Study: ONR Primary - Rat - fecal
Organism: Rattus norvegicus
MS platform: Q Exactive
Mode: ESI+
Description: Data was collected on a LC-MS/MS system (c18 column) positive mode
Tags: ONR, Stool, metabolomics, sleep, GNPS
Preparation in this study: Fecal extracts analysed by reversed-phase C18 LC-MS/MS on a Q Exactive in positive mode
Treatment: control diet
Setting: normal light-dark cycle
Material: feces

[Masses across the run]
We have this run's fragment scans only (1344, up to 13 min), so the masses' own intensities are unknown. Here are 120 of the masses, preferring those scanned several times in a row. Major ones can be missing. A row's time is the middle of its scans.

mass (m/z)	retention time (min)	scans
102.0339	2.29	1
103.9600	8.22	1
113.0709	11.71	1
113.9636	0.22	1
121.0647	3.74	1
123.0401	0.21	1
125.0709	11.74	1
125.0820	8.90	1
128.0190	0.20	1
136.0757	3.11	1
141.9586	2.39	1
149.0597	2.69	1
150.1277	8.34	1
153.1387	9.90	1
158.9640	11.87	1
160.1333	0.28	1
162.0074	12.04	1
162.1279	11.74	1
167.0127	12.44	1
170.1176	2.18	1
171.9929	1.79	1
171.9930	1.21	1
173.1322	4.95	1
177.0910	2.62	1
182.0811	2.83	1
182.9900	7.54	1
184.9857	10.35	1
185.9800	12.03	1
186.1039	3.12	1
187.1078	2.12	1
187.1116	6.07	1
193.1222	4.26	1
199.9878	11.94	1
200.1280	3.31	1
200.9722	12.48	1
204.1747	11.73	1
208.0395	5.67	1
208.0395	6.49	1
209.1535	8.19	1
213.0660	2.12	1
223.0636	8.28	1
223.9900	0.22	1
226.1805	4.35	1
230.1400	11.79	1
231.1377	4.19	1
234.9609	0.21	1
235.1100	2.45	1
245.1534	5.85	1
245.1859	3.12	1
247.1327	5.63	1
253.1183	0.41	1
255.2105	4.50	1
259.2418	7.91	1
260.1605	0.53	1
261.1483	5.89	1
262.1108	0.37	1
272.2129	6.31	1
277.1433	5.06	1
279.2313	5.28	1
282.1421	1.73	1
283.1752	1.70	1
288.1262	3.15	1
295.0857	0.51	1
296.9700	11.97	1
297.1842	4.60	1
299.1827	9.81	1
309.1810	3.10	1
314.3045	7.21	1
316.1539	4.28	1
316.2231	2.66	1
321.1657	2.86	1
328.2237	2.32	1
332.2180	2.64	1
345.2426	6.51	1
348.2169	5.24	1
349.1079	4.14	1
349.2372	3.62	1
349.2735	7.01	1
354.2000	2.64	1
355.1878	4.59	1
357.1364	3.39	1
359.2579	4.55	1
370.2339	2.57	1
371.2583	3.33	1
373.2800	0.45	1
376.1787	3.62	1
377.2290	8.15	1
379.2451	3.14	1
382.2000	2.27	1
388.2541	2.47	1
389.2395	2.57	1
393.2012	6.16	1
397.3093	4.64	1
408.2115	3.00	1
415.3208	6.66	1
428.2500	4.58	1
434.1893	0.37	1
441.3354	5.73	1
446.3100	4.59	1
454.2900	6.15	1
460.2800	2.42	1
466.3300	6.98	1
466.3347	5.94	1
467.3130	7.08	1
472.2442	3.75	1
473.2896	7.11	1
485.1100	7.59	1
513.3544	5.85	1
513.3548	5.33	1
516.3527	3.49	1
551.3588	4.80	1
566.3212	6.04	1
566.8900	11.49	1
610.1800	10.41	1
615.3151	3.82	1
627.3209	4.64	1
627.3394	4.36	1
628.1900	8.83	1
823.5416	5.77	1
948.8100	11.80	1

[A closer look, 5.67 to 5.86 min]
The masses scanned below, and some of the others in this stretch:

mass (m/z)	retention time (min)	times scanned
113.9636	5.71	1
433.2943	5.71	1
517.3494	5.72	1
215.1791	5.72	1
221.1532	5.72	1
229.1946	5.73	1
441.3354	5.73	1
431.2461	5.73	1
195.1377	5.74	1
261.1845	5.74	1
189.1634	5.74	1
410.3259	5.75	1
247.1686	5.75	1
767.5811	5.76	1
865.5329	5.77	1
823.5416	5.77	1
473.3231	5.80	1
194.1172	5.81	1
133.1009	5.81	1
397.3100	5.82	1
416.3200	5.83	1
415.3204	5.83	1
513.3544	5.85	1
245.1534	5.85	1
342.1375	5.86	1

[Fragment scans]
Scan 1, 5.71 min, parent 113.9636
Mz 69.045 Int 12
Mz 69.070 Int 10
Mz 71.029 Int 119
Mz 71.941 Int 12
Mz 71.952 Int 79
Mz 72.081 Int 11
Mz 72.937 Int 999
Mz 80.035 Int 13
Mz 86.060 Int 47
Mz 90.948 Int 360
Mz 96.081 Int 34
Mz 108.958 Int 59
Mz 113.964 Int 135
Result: Reads as iron adduct ion (FeC2H4NO+).

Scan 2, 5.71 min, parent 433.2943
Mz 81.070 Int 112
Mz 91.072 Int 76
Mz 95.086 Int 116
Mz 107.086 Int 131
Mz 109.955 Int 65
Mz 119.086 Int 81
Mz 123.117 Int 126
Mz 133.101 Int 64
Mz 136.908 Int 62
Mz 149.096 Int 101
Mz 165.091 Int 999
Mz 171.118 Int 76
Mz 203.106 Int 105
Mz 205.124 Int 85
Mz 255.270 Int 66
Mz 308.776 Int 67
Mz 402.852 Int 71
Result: Tentative composition C26H41O5+.
Fragment ions:
- 203.106 C13H15O2+
- 171.118 C13H15+
- 165.091 C10H13O2+
- 149.096 C10H13O+
- 133.101 C10H13+
- 123.117 C9H15+
- 119.086 C9H11+
- 107.086 C8H11+
- 95.086 C7H11+
- 81.070 C6H9+

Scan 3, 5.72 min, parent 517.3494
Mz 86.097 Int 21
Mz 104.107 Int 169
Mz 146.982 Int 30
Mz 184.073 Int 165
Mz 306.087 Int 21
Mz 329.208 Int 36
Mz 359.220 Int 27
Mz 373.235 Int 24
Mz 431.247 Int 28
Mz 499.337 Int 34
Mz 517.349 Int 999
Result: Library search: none. No formula scored well. Small ions: 104.107 C5H14NO+, 86.097 C5H12N+. Possible markers: 104.107 (choline).

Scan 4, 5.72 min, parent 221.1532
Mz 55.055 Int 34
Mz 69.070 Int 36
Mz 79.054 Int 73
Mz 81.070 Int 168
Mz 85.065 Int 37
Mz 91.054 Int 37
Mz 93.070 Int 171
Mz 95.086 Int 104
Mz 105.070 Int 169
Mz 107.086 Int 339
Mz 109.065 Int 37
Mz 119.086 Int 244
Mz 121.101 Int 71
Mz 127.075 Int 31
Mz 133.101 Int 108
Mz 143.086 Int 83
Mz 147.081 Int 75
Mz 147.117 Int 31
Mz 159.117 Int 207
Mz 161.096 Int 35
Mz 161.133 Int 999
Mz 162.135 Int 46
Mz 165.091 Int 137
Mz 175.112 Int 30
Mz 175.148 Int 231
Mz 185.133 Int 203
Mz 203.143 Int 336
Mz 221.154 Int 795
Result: Level 3: related to the [M+H-H2O]+ ion of Walleminone, C=C1CC(O)C(O)C(C)C(=O)CC2C1CC2(C)C, with -CH2 (-14.0157 Da). That gives C14H21O2+. The formula is firmer than the structure.
Fragment ions:
- 221.154 C14H21O2+ precursor
- 203.143 C14H19O+ (H2O lost)
- 185.133 C14H17+ (2 H2O lost)
- 175.148 C13H19+ (CH2O2 lost)
- 175.112 C12H15O+ (C2H6O lost)
- 165.091 C10H13O2+ (C4H8 lost)
- 161.133 C12H17+ (C2H4O2 lost)
- 161.096 C11H13O+ (C3H8O lost)
- 159.117 C12H15+ (C2H6O2 lost)
- 147.117 C11H15+ (C3H6O2 lost)
- 147.081 C10H11O+ (C4H10O lost)
- 143.086 C11H11+
- 133.101 C10H13+ (C4H8O2 lost)
- 127.075 C7H11O2+ (C7H10 lost)
- 121.101 C9H13+ (C5H8O2 lost)
- 119.086 C9H11+ (C5H10O2 lost)
- 109.065 C7H9O+ (C7H12O lost)
- 107.086 C8H11+ (C6H10O2 lost)
- 105.070 C8H9+ (C6H12O2 lost)
- 95.086 C7H11+ (C7H10O2 lost)
- 93.070 C7H9+ (C7H12O2 lost)
- 91.054 C7H7+ (C7H14O2 lost)
- 81.070 C6H9+ (C8H12O2 lost)
- 79.054 C6H7+ (C8H14O2 lost)
- 69.070 C5H9+ (C9H12O2 lost)
- 55.055 C4H7+ (C10H14O2 lost)

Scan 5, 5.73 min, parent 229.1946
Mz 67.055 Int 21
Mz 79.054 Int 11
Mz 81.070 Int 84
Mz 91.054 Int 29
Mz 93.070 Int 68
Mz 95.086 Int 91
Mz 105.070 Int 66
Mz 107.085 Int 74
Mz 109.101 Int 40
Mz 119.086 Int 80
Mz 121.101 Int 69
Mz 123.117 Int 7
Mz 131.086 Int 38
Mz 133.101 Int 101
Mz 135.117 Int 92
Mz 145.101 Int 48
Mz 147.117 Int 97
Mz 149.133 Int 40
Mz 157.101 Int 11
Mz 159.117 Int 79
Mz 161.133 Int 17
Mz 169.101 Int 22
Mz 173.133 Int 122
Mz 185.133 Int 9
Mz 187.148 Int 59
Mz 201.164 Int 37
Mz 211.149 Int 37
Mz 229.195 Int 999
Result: Composition C17H25+; not identified further.
Fragment ions:
- 229.195 C17H25+ precursor
- 201.164 C15H21+ (C2H4 lost)
- 187.148 C14H19+ (C3H6 lost)
- 185.133 C14H17+ (C3H8 lost)
- 173.133 C13H17+ (C4H8 lost)
- 161.133 C12H17+ (C5H8 lost)
- 159.117 C12H15+ (C5H10 lost)
- 157.101 C12H13+ (C5H12 lost)
- 149.133 C11H17+ (C6H8 lost)
- 147.117 C11H15+ (C6H10 lost)
- 145.101 C11H13+ (C6H12 lost)
- 135.117 C10H15+ (C7H10 lost)
- 133.101 C10H13+ (C7H12 lost)
- 131.086 C10H11+ (C7H14 lost)
- 123.117 C9H15+ (C8H10 lost)
- 121.101 C9H13+ (C8H12 lost)
- 119.086 C9H11+ (C8H14 lost)
- 109.101 C8H13+ (C9H12 lost)
- 107.085 C8H11+ (C9H14 lost)
- 105.070 C8H9+ (C9H16 lost)
- 95.086 C7H11+ (C10H14 lost)
- 93.070 C7H9+ (C10H16 lost)
- 91.054 C7H7+ (C10H18 lost)
- 81.070 C6H9+ (C11H16 lost)
- 79.054 C6H7+ (C11H18 lost)
- 67.055 C5H7+ (C12H18 lost)

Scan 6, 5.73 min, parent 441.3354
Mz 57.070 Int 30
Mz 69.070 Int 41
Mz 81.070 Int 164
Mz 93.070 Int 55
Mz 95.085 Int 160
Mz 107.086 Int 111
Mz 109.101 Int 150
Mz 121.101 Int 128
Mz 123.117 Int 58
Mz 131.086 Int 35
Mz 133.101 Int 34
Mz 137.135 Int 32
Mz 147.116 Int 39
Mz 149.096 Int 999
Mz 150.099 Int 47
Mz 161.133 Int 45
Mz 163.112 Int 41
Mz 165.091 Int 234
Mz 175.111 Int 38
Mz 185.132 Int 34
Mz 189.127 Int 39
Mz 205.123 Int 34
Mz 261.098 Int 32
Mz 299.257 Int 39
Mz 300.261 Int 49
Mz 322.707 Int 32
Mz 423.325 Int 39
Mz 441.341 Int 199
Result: Composition C29H45O3+; not identified further.
Fragment ions:
- 441.341 C29H45O3+ precursor
- 165.091 C10H13O2+
- 163.112 C11H15O+
- 161.133 C12H17+
- 149.096 C10H13O+
- 123.117 C9H15+
- 121.101 C9H13+
- 109.101 C8H13+
- 107.086 C8H11+
- 95.085 C7H11+
- 93.070 C7H9+
- 81.070 C6H9+
- 69.070 C5H9+

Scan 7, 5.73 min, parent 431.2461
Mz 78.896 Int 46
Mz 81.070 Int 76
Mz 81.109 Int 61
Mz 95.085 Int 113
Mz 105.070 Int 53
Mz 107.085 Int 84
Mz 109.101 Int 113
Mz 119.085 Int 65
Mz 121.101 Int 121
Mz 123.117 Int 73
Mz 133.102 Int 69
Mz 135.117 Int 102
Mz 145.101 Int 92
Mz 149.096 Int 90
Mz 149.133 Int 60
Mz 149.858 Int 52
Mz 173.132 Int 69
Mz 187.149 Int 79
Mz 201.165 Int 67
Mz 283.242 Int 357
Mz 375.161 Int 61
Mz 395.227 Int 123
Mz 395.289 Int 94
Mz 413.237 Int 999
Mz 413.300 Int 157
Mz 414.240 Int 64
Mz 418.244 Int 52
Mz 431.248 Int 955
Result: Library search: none. Ranked ion formulas (unconfirmed): C22H39O6S+ 0.42; C25H36ClN2O2+ 0.14. Mass differences fit H2O to 413.237. Small ions: 173.132 C13H17+, 149.096 C10H13O+, 145.101 C11H13+, 135.117 C10H15+, 133.102 C10H13+, 123.117 C9H15+, 121.101 C9H13+, 119.085 C9H11+, 109.101 C8H13+, 107.085 C8H11+, 105.070 C8H9+, 95.085 C7H11+, 81.070 C6H9+.

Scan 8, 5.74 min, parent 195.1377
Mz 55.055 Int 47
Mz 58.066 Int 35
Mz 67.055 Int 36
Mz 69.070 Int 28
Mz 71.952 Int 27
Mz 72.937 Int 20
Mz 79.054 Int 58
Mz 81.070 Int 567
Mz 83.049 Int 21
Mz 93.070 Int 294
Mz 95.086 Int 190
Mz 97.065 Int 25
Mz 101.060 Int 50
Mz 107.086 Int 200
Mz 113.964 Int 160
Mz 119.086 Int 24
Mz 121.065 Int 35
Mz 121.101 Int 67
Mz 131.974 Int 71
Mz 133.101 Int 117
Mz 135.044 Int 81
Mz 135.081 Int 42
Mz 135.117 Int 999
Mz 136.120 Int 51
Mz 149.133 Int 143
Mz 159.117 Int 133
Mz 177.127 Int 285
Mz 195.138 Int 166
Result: Composition C12H19O2+; not identified further. Likely class: Lactones.
Fragment ions:
- 195.138 C12H19O2+ precursor
- 177.127 C12H17O+ (H2O lost)
- 159.117 C12H15+ (2 H2O lost)
- 149.133 C11H17+ (CH2O2 lost)
- 135.117 C10H15+ (C2H4O2 lost)
- 135.081 C9H11O+ (C3H8O lost)
- 133.101 C10H13+ (C2H6O2 lost)
- 121.101 C9H13+ (C3H6O2 lost)
- 107.086 C8H11+ (C4H8O2 lost)
- 101.060 C5H9O2+ (C7H10 lost)
- 95.086 C7H11+ (C5H8O2 lost)
- 93.070 C7H9+ (C5H10O2 lost)
- 81.070 C6H9+ (C6H10O2 lost)
- 79.054 C6H7+ (C6H12O2 lost)
- 55.055 C4H7+ (C8H12O2 lost)

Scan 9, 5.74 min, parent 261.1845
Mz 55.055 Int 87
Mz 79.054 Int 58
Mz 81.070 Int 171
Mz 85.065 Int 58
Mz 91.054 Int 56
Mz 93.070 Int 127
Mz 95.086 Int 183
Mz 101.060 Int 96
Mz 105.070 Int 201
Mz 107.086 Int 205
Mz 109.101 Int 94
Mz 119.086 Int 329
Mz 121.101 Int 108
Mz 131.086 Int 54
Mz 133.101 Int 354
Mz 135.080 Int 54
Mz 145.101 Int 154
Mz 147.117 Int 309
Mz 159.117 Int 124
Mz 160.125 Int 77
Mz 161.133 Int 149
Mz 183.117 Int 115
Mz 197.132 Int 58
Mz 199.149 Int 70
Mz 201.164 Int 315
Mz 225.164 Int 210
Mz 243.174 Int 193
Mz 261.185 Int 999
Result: Composition C17H25O2+; not identified further.
Fragment ions:
- 261.185 C17H25O2+ precursor
- 243.174 C17H23O+ (H2O lost)
- 225.164 C17H21+ (2 H2O lost)
- 201.164 C15H21+ (C2H4O2 lost)
- 199.149 C15H19+ (C2H6O2 lost)
- 197.132 C15H17+
- 183.117 C14H15+
- 161.133 C12H17+ (C5H8O2 lost)
- 160.125 C12H16+•
- 159.117 C12H15+ (C5H10O2 lost)
- 147.117 C11H15+ (C6H10O2 lost)
- 145.101 C11H13+ (C6H12O2 lost)
- 135.080 C9H11O+ (C8H14O lost)
- 133.101 C10H13+ (C7H12O2 lost)
- 131.086 C10H11+ (C7H14O2 lost)
- 121.101 C9H13+ (C8H12O2 lost)
- 119.086 C9H11+ (C8H14O2 lost)
- 109.101 C8H13+ (C9H12O2 lost)
- 107.086 C8H11+ (C9H14O2 lost)
- 105.070 C8H9+ (C9H16O2 lost)
- 101.060 C5H9O2+ (C12H16 lost)
- 95.086 C7H11+ (C10H14O2 lost)
- 93.070 C7H9+ (C10H16O2 lost)
- 91.054 C7H7+ (C10H18O2 lost)
- 85.065 C5H9O+ (C12H16O lost)
- 81.070 C6H9+ (C11H16O2 lost)
- 79.054 C6H7+ (C11H18O2 lost)
- 55.055 C4H7+

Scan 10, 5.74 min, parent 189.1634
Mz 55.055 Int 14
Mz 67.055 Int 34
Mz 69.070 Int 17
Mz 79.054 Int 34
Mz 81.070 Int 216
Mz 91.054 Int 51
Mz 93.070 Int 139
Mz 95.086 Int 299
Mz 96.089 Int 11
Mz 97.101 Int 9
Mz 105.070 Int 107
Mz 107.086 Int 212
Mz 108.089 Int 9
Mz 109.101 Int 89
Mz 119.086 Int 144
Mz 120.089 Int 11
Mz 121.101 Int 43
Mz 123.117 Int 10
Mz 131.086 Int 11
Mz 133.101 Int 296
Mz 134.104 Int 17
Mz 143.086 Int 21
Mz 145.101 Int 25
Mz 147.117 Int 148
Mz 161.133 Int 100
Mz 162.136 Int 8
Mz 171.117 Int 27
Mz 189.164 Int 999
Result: Composition C14H21+; not identified further.
Fragment ions:
- 189.164 C14H21+ precursor
- 161.133 C12H17+ (C2H4 lost)
- 147.117 C11H15+ (C3H6 lost)
- 145.101 C11H13+ (C3H8 lost)
- 133.101 C10H13+ (C4H8 lost)
- 121.101 C9H13+ (C5H8 lost)
- 119.086 C9H11+ (C5H10 lost)
- 109.101 C8H13+ (C6H8 lost)
- 107.086 C8H11+ (C6H10 lost)
- 105.070 C8H9+ (C6H12 lost)
- 95.086 C7H11+ (C7H10 lost)
- 93.070 C7H9+ (C7H12 lost)
- 91.054 C7H7+ (C7H14 lost)
- 81.070 C6H9+ (C8H12 lost)
- 79.054 C6H7+ (C8H14 lost)
- 69.070 C5H9+ (C9H12 lost)
- 67.055 C5H7+ (C9H14 lost)
- 55.055 C4H7+ (C10H14 lost)

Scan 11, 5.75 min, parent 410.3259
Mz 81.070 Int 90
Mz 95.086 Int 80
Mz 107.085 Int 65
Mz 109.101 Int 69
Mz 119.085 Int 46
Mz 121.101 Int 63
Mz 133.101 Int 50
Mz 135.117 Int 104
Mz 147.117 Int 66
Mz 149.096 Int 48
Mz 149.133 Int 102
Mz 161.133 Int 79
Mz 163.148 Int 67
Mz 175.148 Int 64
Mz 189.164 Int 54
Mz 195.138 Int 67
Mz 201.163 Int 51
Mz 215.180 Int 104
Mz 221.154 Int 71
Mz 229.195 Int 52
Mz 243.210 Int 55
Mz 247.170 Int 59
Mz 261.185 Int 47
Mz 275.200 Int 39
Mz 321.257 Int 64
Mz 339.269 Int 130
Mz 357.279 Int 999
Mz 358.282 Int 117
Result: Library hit: Deoxycholic acid; C24H40O4; [M+NH4]+; CC(CCC(=O)O)C1CCC2C3CCC4CC(O)CCC4(C)C3CC(O)C12C. The isomer ChenoDeoxyCholic acid (CC(CCC(=O)O)C1CCC2C3C(O)CC4CC(O)CCC4(C)C3CCC12C) fits about as well. Compound class: Steroids and steroid derivatives.
Fragment ions:
- 357.279 C24H37O2+ (2 H2O + NH3 lost)
- 339.269 C24H35O+
- 321.257 C24H33+
- 221.154 C14H21O2+ (C10H23NO2 lost)
- 215.180 C16H23+
- 201.163 C15H21+
- 195.138 C12H19O2+
- 189.164 C14H21+
- 175.148 C13H19+
- 163.148 C12H19+
- 161.133 C12H17+
- 149.133 C11H17+
- 147.117 C11H15+
- 135.117 C10H15+
- 133.101 C10H13+
- 121.101 C9H13+
- 119.085 C9H11+
- 109.101 C8H13+
- 107.085 C8H11+
- 95.086 C7H11+
- 81.070 C6H9+

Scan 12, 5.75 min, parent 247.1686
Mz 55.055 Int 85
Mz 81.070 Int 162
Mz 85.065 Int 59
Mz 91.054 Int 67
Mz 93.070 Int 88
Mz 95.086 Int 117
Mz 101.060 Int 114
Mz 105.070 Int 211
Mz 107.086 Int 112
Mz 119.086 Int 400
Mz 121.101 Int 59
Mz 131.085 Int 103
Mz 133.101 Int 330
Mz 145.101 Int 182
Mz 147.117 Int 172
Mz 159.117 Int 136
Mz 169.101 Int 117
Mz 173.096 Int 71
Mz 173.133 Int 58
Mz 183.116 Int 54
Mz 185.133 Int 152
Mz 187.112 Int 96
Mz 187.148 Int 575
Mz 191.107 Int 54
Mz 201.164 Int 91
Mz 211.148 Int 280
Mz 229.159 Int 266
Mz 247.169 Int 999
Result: Composition C16H23O2+; not identified further.
Fragment ions:
- 247.169 C16H23O2+ precursor
- 229.159 C16H21O+ (H2O lost)
- 211.148 C16H19+ (2 H2O lost)
- 201.164 C15H21+ (CH2O2 lost)
- 191.107 C12H15O2+ (C4H8 lost)
- 187.148 C14H19+ (C2H4O2 lost)
- 187.112 C13H15O+ (C3H8O lost)
- 185.133 C14H17+ (C2H6O2 lost)
- 183.116 C14H15+
- 173.133 C13H17+ (C3H6O2 lost)
- 173.096 C12H13O+ (C4H10O lost)
- 169.101 C13H13+
- 159.117 C12H15+ (C4H8O2 lost)
- 147.117 C11H15+ (C5H8O2 lost)
- 145.101 C11H13+ (C5H10O2 lost)
- 133.101 C10H13+ (C6H10O2 lost)
- 131.085 C10H11+ (C6H12O2 lost)
- 121.101 C9H13+ (C7H10O2 lost)
- 119.086 C9H11+ (C7H12O2 lost)
- 107.086 C8H11+ (C8H12O2 lost)
- 105.070 C8H9+ (C8H14O2 lost)
- 101.060 C5H9O2+ (C11H14 lost)
- 95.086 C7H11+ (C9H12O2 lost)
- 93.070 C7H9+ (C9H14O2 lost)
- 91.054 C7H7+ (C9H16O2 lost)
- 85.065 C5H9O+ (C11H14O lost)
- 81.070 C6H9+ (C10H14O2 lost)
- 55.055 C4H7+ (C12H16O2 lost)

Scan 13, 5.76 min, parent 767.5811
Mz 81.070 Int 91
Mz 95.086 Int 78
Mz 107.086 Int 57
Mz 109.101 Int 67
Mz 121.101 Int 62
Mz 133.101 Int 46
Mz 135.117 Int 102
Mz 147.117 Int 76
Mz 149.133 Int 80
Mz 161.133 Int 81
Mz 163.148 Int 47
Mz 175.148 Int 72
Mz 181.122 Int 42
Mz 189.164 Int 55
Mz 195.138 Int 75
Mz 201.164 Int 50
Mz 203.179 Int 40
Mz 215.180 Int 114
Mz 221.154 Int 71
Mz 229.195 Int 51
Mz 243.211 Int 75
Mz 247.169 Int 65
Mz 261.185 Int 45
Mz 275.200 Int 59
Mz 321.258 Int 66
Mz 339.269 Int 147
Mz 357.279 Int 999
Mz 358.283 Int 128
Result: [M+H]+ of C48H78O7; a weak lead is CC(CCC(=O)OC1CCC2(C)C(CCC3C2CC(O)C2(C)C(C(C)CCC(=O)O)CCC32)C1)C1CCC2C3CCC4CC(O)CCC4(C)C3CC(O)C12C or something close to it. Likely class: Steroids and steroid derivatives.
Fragment ions:
- 357.279 C24H37O2+
- 339.269 C24H35O+
- 321.258 C24H33+
- 275.200 C18H27O2+
- 261.185 C17H25O2+
- 247.169 C16H23O2+
- 243.211 C18H27+
- 229.195 C17H25+
- 221.154 C14H21O2+
- 215.180 C16H23+
- 203.179 C15H23+
- 201.164 C15H21+
- 195.138 C12H19O2+
- 189.164 C14H21+
- 181.122 C11H17O2+
- 175.148 C13H19+
- 163.148 C12H19+
- 161.133 C12H17+
- 149.133 C11H17+
- 147.117 C11H15+
- 135.117 C10H15+
- 133.101 C10H13+
- 121.101 C9H13+
- 109.101 C8H13+
- 107.086 C8H11+
- 95.086 C7H11+
- 81.070 C6H9+

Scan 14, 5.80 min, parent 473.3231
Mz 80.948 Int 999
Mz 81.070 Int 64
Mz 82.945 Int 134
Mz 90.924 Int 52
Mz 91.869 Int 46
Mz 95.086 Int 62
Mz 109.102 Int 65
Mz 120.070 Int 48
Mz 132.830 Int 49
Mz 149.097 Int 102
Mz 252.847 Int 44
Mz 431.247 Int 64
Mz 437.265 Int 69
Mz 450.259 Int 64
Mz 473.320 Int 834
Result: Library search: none. No formula scored well. Small ions: 109.102 C8H13+, 95.086 C7H11+, 81.070 C6H9+.

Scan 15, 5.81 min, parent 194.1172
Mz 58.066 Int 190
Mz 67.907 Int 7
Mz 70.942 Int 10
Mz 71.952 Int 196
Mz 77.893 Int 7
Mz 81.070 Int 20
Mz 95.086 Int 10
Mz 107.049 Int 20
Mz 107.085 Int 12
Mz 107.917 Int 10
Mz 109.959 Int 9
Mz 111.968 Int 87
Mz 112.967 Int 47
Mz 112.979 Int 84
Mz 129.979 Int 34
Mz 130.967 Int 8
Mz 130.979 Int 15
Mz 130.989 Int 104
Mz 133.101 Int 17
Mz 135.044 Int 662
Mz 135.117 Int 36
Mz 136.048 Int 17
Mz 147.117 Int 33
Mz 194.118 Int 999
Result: C11H16NO2+; most likely C11H16NO2 as [M]+. No structure assigned.
Possible structures for C11H16NO2 [M]+ (probability):
- (4-carboxyphenyl)methyl-trimethylazanium, C[N+](C)(C)Cc1ccc(C(=O)O)cc1 0.48
- (3-carboxyphenyl)methyl-trimethylazanium, C[N+](C)(C)Cc1cccc(C(=O)O)c1 0.03
- not listed 0.49
Fragment ions:
- 194.118 C11H16NO2+ precursor
- 135.117 C10H15+ (CHNO2 lost)
- 135.044 C8H7O2+ (C3H9N lost)
- 58.066 C3H8N+ (C8H8O2 lost)

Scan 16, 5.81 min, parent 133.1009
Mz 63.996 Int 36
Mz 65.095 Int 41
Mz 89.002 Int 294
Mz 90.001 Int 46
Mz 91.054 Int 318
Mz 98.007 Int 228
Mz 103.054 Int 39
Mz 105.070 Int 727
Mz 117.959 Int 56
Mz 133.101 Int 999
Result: Composition C10H13+; not identified further.
Fragment ions:
- 133.101 C10H13+ precursor
- 105.070 C8H9+ (C2H4 lost)
- 103.054 C8H7+ (C2H6 lost)
- 91.054 C7H7+ (C3H6 lost)

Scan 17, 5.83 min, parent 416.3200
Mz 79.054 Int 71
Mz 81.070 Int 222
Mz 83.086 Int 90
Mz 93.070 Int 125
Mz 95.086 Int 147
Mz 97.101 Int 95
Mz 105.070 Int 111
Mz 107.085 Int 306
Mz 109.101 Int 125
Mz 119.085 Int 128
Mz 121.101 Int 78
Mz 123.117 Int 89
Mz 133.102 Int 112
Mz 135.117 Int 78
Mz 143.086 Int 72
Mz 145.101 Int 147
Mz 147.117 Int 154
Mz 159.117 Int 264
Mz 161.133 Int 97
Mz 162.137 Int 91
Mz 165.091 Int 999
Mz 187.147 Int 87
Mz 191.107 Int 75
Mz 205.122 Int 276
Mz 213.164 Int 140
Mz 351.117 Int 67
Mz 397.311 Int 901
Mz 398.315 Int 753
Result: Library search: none. No formula scored well. Small ions: 161.133 C12H17+, 159.117 C12H15+, 147.117 C11H15+, 145.101 C11H13+, 143.086 C11H11+, 135.117 C10H15+, 133.102 C10H13+, 123.117 C9H15+, 121.101 C9H13+, 119.085 C9H11+, 109.101 C8H13+, 107.085 C8H11+, 105.070 C8H9+, 97.101 C7H13+, 95.086 C7H11+, 93.070 C7H9+, 83.086 C6H11+, 81.070 C6H9+, 79.054 C6H7+.

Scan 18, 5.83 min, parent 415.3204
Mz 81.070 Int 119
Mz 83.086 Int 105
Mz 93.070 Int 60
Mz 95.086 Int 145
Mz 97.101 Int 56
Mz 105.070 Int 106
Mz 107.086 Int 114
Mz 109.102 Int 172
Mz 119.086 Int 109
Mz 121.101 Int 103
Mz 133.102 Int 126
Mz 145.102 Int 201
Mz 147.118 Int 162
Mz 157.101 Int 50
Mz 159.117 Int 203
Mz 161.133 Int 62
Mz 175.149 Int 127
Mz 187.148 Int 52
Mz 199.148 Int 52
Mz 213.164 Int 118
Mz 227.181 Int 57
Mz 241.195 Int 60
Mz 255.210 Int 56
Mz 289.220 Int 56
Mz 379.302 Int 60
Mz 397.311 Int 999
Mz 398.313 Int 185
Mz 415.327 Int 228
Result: Composition C27H43O3+; not identified further. Likely class: Steroids and steroid derivatives.
Fragment ions:
- 397.311 C27H41O2+ (H2O lost)
- 255.210 C19H27+ (C8H16O3 lost)
- 241.195 C18H25+ (C9H18O3 lost)
- 213.164 C16H21+
- 199.148 C15H19+
- 187.148 C14H19+
- 175.149 C13H19+
- 161.133 C12H17+
- 159.117 C12H15+
- 157.101 C12H13+
- 147.118 C11H15+
- 145.102 C11H13+
- 133.102 C10H13+
- 121.101 C9H13+
- 119.086 C9H11+
- 109.102 C8H13+
- 107.086 C8H11+
- 105.070 C8H9+
- 97.101 C7H13+
- 95.086 C7H11+
- 93.070 C7H9+
- 83.086 C6H11+
- 81.070 C6H9+

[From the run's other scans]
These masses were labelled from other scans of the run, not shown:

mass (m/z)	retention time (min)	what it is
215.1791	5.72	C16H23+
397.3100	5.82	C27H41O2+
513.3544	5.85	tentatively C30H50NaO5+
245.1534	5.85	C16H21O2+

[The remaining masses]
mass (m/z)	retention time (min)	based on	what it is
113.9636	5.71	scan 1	probably an iron adduct ion
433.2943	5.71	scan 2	tentatively C26H41O5+
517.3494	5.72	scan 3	unknown
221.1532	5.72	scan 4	C14H21O2+
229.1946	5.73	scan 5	C17H25+
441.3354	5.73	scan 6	C29H45O3+
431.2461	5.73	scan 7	unknown
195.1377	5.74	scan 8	C12H19O2+
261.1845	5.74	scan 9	C17H25O2+
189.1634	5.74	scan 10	C14H21+
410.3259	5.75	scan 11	putatively Deoxycholic acid or an isomer, C24H40O4 [M+NH4]+
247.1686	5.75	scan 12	C16H23O2+
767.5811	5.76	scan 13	tentatively CC(CCC(=O)OC1CCC2(C)C(CCC3C2CC(O)C2(C)C(C(C)CCC(=O)O)CCC32)C1)C1CCC2C3CCC4CC(O)CCC4(C)C3CC(O)C12C or an isomer, C48H78O7 [M+H]+
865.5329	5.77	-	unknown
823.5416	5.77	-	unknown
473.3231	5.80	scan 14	unknown
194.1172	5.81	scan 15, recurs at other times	probably C11H16NO2 [M]+ (perhaps background, or a peak's tail)
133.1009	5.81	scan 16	C10H13+
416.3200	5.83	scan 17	unknown
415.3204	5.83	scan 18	C27H43O3+
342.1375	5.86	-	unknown